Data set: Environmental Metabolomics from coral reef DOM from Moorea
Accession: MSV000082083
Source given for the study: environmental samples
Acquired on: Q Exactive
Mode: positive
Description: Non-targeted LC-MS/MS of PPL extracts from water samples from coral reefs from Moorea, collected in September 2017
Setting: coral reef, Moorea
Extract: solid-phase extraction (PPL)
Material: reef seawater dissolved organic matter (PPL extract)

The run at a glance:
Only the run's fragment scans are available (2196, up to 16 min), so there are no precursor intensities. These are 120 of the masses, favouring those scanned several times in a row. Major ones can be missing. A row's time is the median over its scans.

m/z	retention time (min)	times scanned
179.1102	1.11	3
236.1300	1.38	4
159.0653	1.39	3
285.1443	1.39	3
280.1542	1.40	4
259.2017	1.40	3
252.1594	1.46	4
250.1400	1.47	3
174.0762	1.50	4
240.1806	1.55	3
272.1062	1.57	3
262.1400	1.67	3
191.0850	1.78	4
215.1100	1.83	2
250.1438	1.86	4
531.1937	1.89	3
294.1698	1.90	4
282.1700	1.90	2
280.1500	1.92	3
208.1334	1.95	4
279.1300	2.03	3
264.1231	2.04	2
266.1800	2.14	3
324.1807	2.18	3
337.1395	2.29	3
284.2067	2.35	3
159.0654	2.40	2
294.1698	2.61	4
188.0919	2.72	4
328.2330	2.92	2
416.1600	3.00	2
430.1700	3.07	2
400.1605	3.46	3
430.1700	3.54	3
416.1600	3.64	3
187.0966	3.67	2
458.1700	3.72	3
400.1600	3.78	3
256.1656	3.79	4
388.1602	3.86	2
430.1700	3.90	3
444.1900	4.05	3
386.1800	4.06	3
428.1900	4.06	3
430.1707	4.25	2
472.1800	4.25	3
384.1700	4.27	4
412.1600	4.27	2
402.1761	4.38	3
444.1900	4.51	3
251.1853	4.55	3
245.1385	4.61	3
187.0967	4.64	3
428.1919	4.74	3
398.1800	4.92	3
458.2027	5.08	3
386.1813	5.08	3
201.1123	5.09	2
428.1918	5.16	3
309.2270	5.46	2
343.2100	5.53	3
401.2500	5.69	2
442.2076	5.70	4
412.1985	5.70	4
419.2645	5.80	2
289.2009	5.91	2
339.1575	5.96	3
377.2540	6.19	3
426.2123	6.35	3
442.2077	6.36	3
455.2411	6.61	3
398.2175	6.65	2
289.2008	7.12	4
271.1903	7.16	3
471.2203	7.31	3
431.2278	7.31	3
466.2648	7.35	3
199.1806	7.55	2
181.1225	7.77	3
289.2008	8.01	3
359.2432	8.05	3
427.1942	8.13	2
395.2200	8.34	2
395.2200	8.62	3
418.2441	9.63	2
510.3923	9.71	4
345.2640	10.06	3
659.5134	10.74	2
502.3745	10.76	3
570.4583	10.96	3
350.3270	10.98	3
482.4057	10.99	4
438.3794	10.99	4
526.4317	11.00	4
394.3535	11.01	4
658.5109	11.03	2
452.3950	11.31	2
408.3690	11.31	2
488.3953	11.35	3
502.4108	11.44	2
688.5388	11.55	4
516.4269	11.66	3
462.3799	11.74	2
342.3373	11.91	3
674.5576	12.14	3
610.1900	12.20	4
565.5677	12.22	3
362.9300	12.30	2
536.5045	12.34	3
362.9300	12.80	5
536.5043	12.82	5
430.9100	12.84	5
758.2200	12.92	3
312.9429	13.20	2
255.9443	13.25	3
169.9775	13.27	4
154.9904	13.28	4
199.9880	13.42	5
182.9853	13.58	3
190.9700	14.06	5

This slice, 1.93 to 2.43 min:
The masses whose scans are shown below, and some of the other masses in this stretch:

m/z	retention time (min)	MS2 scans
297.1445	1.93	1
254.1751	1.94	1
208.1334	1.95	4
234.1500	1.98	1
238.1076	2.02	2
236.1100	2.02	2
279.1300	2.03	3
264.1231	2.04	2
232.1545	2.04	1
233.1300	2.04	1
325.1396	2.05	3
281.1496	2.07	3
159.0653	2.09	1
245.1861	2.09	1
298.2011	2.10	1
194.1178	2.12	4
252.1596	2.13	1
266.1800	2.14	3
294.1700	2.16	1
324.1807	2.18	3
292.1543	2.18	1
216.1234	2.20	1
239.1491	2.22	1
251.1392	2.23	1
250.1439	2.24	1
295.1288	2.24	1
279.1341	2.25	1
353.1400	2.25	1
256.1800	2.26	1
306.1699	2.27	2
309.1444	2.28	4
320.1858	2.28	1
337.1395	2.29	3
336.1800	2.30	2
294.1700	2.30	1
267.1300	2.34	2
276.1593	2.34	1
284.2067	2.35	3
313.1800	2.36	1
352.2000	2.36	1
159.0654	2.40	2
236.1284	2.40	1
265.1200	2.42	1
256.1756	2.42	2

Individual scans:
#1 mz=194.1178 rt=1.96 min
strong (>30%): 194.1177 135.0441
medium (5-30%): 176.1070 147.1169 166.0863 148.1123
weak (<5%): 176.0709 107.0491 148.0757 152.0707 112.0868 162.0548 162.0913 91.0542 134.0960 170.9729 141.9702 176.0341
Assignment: The ion is C11H16NO2+.
Annotated peaks: 91.0542 C7H7+ | 107.0491 C7H7O+ | 135.0441 C8H7O2+ | 148.0757 C9H10NO+ | 148.1123 C10H14N+ | 152.0707 C8H10NO2+ | 162.0913 C10H12NO+ | 166.0863 C9H12NO2+ | 176.1070 C11H14NO+ | 194.1177 C11H16NO2+ precursor

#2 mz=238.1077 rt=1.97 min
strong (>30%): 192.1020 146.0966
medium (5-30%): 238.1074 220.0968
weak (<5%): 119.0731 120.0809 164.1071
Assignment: Ion C12H16NO4+, likely [M+H]+ of C12H15NO4; structure open. Likely class: Carboxylic acids and derivatives.
Annotated peaks: 120.0809 C8H10N+ | 146.0966 C10H12N+ | 192.1020 C11H14NO2+ | 220.0968 C12H14NO3+ | 238.1074 C12H16NO4+ precursor

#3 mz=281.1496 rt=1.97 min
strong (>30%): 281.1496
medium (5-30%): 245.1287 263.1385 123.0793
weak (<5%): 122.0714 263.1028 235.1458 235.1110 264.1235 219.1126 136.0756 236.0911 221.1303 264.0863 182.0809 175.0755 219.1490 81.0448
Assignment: The ion is C14H21N2O4+.
Annotated peaks: 136.0756 C8H10NO+ | 219.1126 C12H15N2O2+ | 245.1287 C14H17N2O2+ | 263.1385 C14H19N2O3+ | 264.1235 C14H18NO4+ | 281.1496 C14H21N2O4+ precursor

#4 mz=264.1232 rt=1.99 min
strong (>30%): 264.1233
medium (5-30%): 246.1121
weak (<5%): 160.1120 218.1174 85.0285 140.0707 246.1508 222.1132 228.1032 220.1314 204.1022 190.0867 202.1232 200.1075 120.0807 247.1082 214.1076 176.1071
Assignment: The ion is C14H18NO4+.
Annotated peaks: 85.0285 C4H5O2+ | 120.0807 C8H10N+ | 140.0707 C7H10NO2+ | 160.1120 C11H14N+ | 176.1071 C11H14NO+ | 190.0867 C11H12NO2+ | 200.1075 C13H14NO+ | 202.1232 C13H16NO+ | 204.1022 C12H14NO2+ | 214.1076 C10H16NO4+ | 218.1174 C13H16NO2+ | 222.1132 C12H16NO3+ | 246.1121 C14H16NO3+ | 264.1233 C14H18NO4+ precursor

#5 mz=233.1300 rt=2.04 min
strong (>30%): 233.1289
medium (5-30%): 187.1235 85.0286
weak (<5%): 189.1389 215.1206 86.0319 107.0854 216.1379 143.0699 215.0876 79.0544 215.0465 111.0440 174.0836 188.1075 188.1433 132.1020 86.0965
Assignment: Ion C13H17N2O2+, likely [M+H]+ of C13H16N2O2; structure open.
Annotated peaks: 79.0544 C6H7+ | 85.0286 C4H5O2+ | 86.0965 C5H12N+ | 107.0854 C8H11+ | 111.0440 C6H7O2+ | 187.1235 C12H15N2+ | 188.1075 C12H14NO+ | 189.1389 C12H17N2+ | 233.1289 C13H17N2O2+ precursor

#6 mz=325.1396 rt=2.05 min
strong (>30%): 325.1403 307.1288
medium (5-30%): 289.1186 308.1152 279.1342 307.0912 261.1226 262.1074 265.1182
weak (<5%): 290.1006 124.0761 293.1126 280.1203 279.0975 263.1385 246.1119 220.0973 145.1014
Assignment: The ion is C15H21N2O6+.
Annotated peaks: 124.0761 C7H10NO+ | 145.1014 C11H13+ | 220.0973 C12H14NO3+ | 246.1119 C14H16NO3+ | 262.1074 C14H16NO4+ | 263.1385 C14H19N2O3+ | 265.1182 C13H17N2O4+ | 279.0975 C13H15N2O5+ | 279.1342 C14H19N2O4+ | 289.1186 C15H17N2O4+ | 293.1126 C14H17N2O5+ | 307.1288 C15H19N2O5+ | 325.1403 C15H21N2O6+ precursor

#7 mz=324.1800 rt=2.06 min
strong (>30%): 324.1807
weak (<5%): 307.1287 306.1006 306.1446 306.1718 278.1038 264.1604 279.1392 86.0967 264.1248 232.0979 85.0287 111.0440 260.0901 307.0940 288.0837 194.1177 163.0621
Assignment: Small ions: 111.0440 C6H7O2+, 86.0967 C5H12N+, 85.0287 C4H5O2+.

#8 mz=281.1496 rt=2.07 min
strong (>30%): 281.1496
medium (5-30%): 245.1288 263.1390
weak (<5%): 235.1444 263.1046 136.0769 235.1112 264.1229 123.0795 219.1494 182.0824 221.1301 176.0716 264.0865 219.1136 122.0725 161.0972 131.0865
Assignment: The ion is C14H21N2O4+.
Annotated peaks: 235.1444 C13H19N2O2+ | 245.1288 C14H17N2O2+ | 263.1390 C14H19N2O3+ | 264.1229 C14H18NO4+ | 281.1496 C14H21N2O4+ precursor
Ranked candidates for C14H20N2O4 [M+H]+: NCCCC(NC(Cc1ccccc1)C(=O)O)C(=O)O: 16% | 2,5-bis(propylamino)terephthalic acid, CCCNc1cc(C(=O)O)c(NCCC)cc1C(=O)O: 9% | something else: 75%

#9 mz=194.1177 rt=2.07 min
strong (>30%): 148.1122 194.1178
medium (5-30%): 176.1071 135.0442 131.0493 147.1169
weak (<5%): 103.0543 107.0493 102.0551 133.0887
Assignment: The ion is C11H16NO2+. Likely class: Carboxylic acids and derivatives.
Annotated peaks: 103.0543 C8H7+ | 131.0493 C9H7O+ | 135.0442 C8H7O2+ | 148.1122 C10H14N+ | 176.1071 C11H14NO+ | 194.1178 C11H16NO2+ precursor

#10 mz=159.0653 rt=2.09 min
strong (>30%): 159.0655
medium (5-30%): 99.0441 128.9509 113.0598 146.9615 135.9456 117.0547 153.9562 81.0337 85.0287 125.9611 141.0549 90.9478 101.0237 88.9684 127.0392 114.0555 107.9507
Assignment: Ion C7H11O4+, likely [M+H]+ of C7H10O4; structure open.
Annotated peaks: 81.0337 C5H5O+ | 85.0287 C4H5O2+ | 99.0441 C5H7O2+ | 101.0237 C4H5O3+ | 113.0598 C6H9O2+ | 117.0547 C5H9O3+ | 127.0392 C6H7O3+ | 141.0549 C7H9O3+ | 159.0655 C7H11O4+ precursor

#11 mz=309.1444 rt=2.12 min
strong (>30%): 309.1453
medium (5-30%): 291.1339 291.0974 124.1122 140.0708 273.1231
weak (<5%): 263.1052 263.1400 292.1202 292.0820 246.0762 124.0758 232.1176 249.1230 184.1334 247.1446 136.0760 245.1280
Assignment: The ion is C15H21N2O5+.
Annotated peaks: 124.0758 C7H10NO+ | 124.1122 C8H14N+ | 136.0760 C8H10NO+ | 140.0708 C7H10NO2+ | 184.1334 C10H18NO2+ | 232.1176 C10H18NO5+ | 245.1280 C14H17N2O2+ | 246.0762 C13H12NO4+ | 247.1446 C14H19N2O2+ | 249.1230 C13H17N2O3+ | 263.1400 C14H19N2O3+ | 273.1231 C15H17N2O3+ | 291.1339 C15H19N2O4+ | 309.1453 C15H21N2O5+ precursor

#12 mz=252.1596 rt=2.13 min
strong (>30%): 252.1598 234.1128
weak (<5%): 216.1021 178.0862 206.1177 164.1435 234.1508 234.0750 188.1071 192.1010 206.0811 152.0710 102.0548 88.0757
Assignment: Best ion formula, uncertain: C14H22NO3+.

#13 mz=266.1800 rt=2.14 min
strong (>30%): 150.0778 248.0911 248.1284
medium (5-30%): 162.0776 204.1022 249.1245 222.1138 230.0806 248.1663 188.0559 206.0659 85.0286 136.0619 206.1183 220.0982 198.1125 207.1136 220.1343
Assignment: Not annotated.

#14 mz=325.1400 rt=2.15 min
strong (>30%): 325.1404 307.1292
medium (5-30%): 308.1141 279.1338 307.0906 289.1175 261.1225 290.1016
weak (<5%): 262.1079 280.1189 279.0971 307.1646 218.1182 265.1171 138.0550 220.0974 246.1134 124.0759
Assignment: The ion is C15H21N2O6+.
Annotated peaks: 124.0759 C7H10NO+ | 138.0550 C7H8NO2+ | 218.1182 C13H16NO2+ | 220.0974 C12H14NO3+ | 246.1134 C14H16NO3+ | 262.1079 C14H16NO4+ | 279.0971 C13H15N2O5+ | 279.1338 C14H19N2O4+ | 280.1189 C14H18NO5+ | 290.1016 C15H16NO5+ | 307.1292 C15H19N2O5+ | 308.1141 C15H18NO6+ | 325.1404 C15H21N2O6+ precursor

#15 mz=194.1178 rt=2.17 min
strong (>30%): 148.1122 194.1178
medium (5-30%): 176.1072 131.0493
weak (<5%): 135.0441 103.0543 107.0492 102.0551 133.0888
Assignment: Ion C11H16NO2+, likely [M+H]+ of C11H15NO2; structure open.
Annotated peaks: 131.0493 C9H7O+ | 135.0441 C8H7O2+ | 148.1122 C10H14N+ | 176.1072 C11H14NO+ | 194.1178 C11H16NO2+ precursor
Ranked candidates for C11H15NO2 [M+H]+: N,N-Dimethyl-phenylalanine, CN(C)C(Cc1ccccc1)C(=O)O: 35% | something else: 65%

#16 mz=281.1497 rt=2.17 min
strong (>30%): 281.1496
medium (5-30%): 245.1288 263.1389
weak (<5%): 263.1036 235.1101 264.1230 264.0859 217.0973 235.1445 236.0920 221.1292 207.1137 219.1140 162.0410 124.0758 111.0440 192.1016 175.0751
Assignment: The ion is C14H21N2O4+.
Annotated peaks: 245.1288 C14H17N2O2+ | 263.1389 C14H19N2O3+ | 264.1230 C14H18NO4+ | 281.1496 C14H21N2O4+ precursor
Ranked candidates for C14H20N2O4 [M+H]+: NCCCC(NC(Cc1ccccc1)C(=O)O)C(=O)O: 16% | 2,5-bis(propylamino)terephthalic acid, CCCNc1cc(C(=O)O)c(NCCC)cc1C(=O)O: 9% | something else: 75%

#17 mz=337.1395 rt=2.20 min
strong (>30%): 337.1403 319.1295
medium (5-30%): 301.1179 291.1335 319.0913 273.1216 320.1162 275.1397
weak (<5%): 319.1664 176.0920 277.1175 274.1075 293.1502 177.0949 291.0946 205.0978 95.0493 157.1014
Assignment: Ion C16H21N2O6+, likely [M+H]+ of C16H20N2O6; structure open.
Annotated peaks: 95.0493 C6H7O+ | 157.1014 C12H13+ | 176.0920 C7H14NO4+ | 205.0978 C11H13N2O2+ | 273.1216 C12H19NO6+• | 274.1075 C15H16NO4+ | 275.1397 C15H19N2O3+ | 291.1335 C15H19N2O4+ | 293.1502 C15H21N2O4+ | 301.1179 C16H17N2O4+ | 319.1295 C16H19N2O5+ | 337.1403 C16H21N2O6+ precursor

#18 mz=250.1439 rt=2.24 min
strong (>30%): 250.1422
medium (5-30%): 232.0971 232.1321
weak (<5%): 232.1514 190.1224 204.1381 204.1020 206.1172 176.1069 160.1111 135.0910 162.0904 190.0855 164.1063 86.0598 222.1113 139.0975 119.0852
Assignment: Neutral losses: H2O to 232.1321, CH2O2 to 204.1381, C2H6O to 204.1020, C2H4O2 to 190.1224. Small ions: 119.0852 C9H11+, 86.0598 C4H8NO+.

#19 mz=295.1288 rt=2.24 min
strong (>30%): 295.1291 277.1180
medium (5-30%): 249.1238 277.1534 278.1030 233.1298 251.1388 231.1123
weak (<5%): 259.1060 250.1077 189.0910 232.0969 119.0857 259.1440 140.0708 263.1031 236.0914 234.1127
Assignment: The ion is C14H19N2O5+.
Annotated peaks: 119.0857 C9H11+ | 140.0708 C7H10NO2+ | 189.0910 C12H13O2+ | 231.1123 C13H15N2O2+ | 232.0969 C13H14NO3+ | 234.1127 C13H16NO3+ | 236.0914 C12H14NO4+ | 249.1238 C13H17N2O3+ | 250.1077 C13H16NO4+ | 251.1388 C13H19N2O3+ | 263.1031 C13H15N2O4+ | 277.1180 C14H17N2O4+ | 278.1030 C14H16NO5+ | 295.1291 C14H19N2O5+ precursor

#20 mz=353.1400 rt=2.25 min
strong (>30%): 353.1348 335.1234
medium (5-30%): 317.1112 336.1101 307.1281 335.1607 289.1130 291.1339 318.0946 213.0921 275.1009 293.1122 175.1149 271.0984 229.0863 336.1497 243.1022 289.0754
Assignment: Unassigned.

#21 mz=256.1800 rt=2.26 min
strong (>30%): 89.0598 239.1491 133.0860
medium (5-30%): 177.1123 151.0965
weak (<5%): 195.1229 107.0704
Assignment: Not annotated.

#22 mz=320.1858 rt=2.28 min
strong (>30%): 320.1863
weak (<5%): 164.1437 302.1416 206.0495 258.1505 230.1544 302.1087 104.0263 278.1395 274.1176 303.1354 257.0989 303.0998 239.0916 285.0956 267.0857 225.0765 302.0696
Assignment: Best ion formula, uncertain: C18H26NO4+. This scan alone may not settle the call.

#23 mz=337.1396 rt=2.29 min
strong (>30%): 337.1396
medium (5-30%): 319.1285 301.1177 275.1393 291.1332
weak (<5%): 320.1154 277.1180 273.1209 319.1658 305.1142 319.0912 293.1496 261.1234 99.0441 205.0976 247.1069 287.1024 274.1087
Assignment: Ion C16H21N2O6+, likely [M+H]+ of C16H20N2O6; structure open.
Annotated peaks: 99.0441 C5H7O2+ | 205.0976 C11H13N2O2+ | 261.1234 C14H17N2O3+ | 273.1209 C12H19NO6+• | 275.1393 C15H19N2O3+ | 277.1180 C14H17N2O4+ | 287.1024 C15H15N2O4+ | 293.1496 C15H21N2O4+ | 301.1177 C16H17N2O4+ | 305.1142 C15H17N2O5+ | 319.1285 C16H19N2O5+ | 337.1396 C16H21N2O6+ precursor

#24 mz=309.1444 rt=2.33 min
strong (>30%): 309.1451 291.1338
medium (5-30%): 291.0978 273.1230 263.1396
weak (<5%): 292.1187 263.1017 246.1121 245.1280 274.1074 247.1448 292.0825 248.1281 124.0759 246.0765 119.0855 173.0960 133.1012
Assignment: The ion is C15H21N2O5+.
Annotated peaks: 119.0855 C9H11+ | 124.0759 C7H10NO+ | 133.1012 C10H13+ | 173.0960 C12H13O+ | 245.1280 C14H17N2O2+ | 246.0765 C13H12NO4+ | 246.1121 C14H16NO3+ | 247.1448 C14H19N2O2+ | 248.1281 C14H18NO3+ | 263.1396 C14H19N2O3+ | 273.1230 C15H17N2O3+ | 274.1074 C15H16NO4+ | 291.1338 C15H19N2O4+ | 292.1187 C15H18NO5+ | 309.1451 C15H21N2O5+ precursor

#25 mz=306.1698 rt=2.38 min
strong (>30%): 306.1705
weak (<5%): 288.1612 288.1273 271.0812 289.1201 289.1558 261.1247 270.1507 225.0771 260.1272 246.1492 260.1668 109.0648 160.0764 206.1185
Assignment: Best ion formula, uncertain: C17H24NO4+. This scan alone may not settle the call.

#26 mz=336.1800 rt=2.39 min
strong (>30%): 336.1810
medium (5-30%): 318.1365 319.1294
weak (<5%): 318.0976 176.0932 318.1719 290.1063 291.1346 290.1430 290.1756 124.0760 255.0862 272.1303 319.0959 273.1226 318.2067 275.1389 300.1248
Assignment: Best ion formula, uncertain: C18H26NO5+. This scan alone may not settle the call.

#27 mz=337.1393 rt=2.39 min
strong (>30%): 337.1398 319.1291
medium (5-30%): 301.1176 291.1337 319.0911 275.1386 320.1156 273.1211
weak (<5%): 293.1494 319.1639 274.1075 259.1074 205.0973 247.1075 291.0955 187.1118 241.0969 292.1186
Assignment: Ion C16H21N2O6+, likely [M+H]+ of C16H20N2O6; structure open.
Annotated peaks: 187.1118 C13H15O+ | 205.0973 C11H13N2O2+ | 241.0969 C14H13N2O2+ | 247.1075 C13H15N2O3+ | 259.1074 C14H15N2O3+ | 273.1211 C12H19NO6+• | 274.1075 C15H16NO4+ | 275.1386 C15H19N2O3+ | 291.1337 C15H19N2O4+ | 292.1186 C15H18NO5+ | 293.1494 C15H21N2O4+ | 301.1176 C16H17N2O4+ | 319.1291 C16H19N2O5+ | 337.1398 C16H21N2O6+ precursor

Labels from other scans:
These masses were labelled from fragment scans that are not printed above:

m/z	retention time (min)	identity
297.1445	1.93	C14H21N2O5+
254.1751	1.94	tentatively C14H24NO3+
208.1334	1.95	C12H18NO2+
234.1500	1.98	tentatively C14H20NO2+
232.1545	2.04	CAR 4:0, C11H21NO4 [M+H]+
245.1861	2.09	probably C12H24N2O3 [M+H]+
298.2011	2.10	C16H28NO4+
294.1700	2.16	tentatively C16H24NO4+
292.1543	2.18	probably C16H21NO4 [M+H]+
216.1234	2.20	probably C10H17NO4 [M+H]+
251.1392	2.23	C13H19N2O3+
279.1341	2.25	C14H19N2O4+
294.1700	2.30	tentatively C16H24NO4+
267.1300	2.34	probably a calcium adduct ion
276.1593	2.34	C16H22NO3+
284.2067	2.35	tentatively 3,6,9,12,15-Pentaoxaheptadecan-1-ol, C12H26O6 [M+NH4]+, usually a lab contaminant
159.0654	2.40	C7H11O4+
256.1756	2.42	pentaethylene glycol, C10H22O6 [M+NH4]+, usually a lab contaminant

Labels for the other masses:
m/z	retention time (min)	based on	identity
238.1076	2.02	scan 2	probably C12H15NO4 [M+H]+
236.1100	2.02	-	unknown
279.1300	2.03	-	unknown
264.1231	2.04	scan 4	C14H18NO4+
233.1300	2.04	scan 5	probably C13H16N2O2 [M+H]+
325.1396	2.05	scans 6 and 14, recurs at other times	C15H21N2O6+ (perhaps background, or a peak's tail)
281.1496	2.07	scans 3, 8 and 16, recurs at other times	C14H21N2O4+ (perhaps background, or a peak's tail)
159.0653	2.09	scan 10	probably C7H10O4 [M+H]+
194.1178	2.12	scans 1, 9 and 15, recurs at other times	probably C11H15NO2 [M+H]+ (perhaps background, or a peak's tail)
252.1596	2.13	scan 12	tentatively C14H22NO3+
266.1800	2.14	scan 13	unknown
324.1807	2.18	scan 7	unknown
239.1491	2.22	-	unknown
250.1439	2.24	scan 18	unknown
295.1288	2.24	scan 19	C14H19N2O5+
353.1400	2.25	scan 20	unknown
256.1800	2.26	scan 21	unknown
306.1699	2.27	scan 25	tentatively C17H24NO4+
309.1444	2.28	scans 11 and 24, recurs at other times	C15H21N2O5+ (perhaps background, or a peak's tail)
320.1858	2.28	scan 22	tentatively C18H26NO4+
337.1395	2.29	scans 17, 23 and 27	probably C16H20N2O6 [M+H]+
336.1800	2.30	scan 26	tentatively C18H26NO5+
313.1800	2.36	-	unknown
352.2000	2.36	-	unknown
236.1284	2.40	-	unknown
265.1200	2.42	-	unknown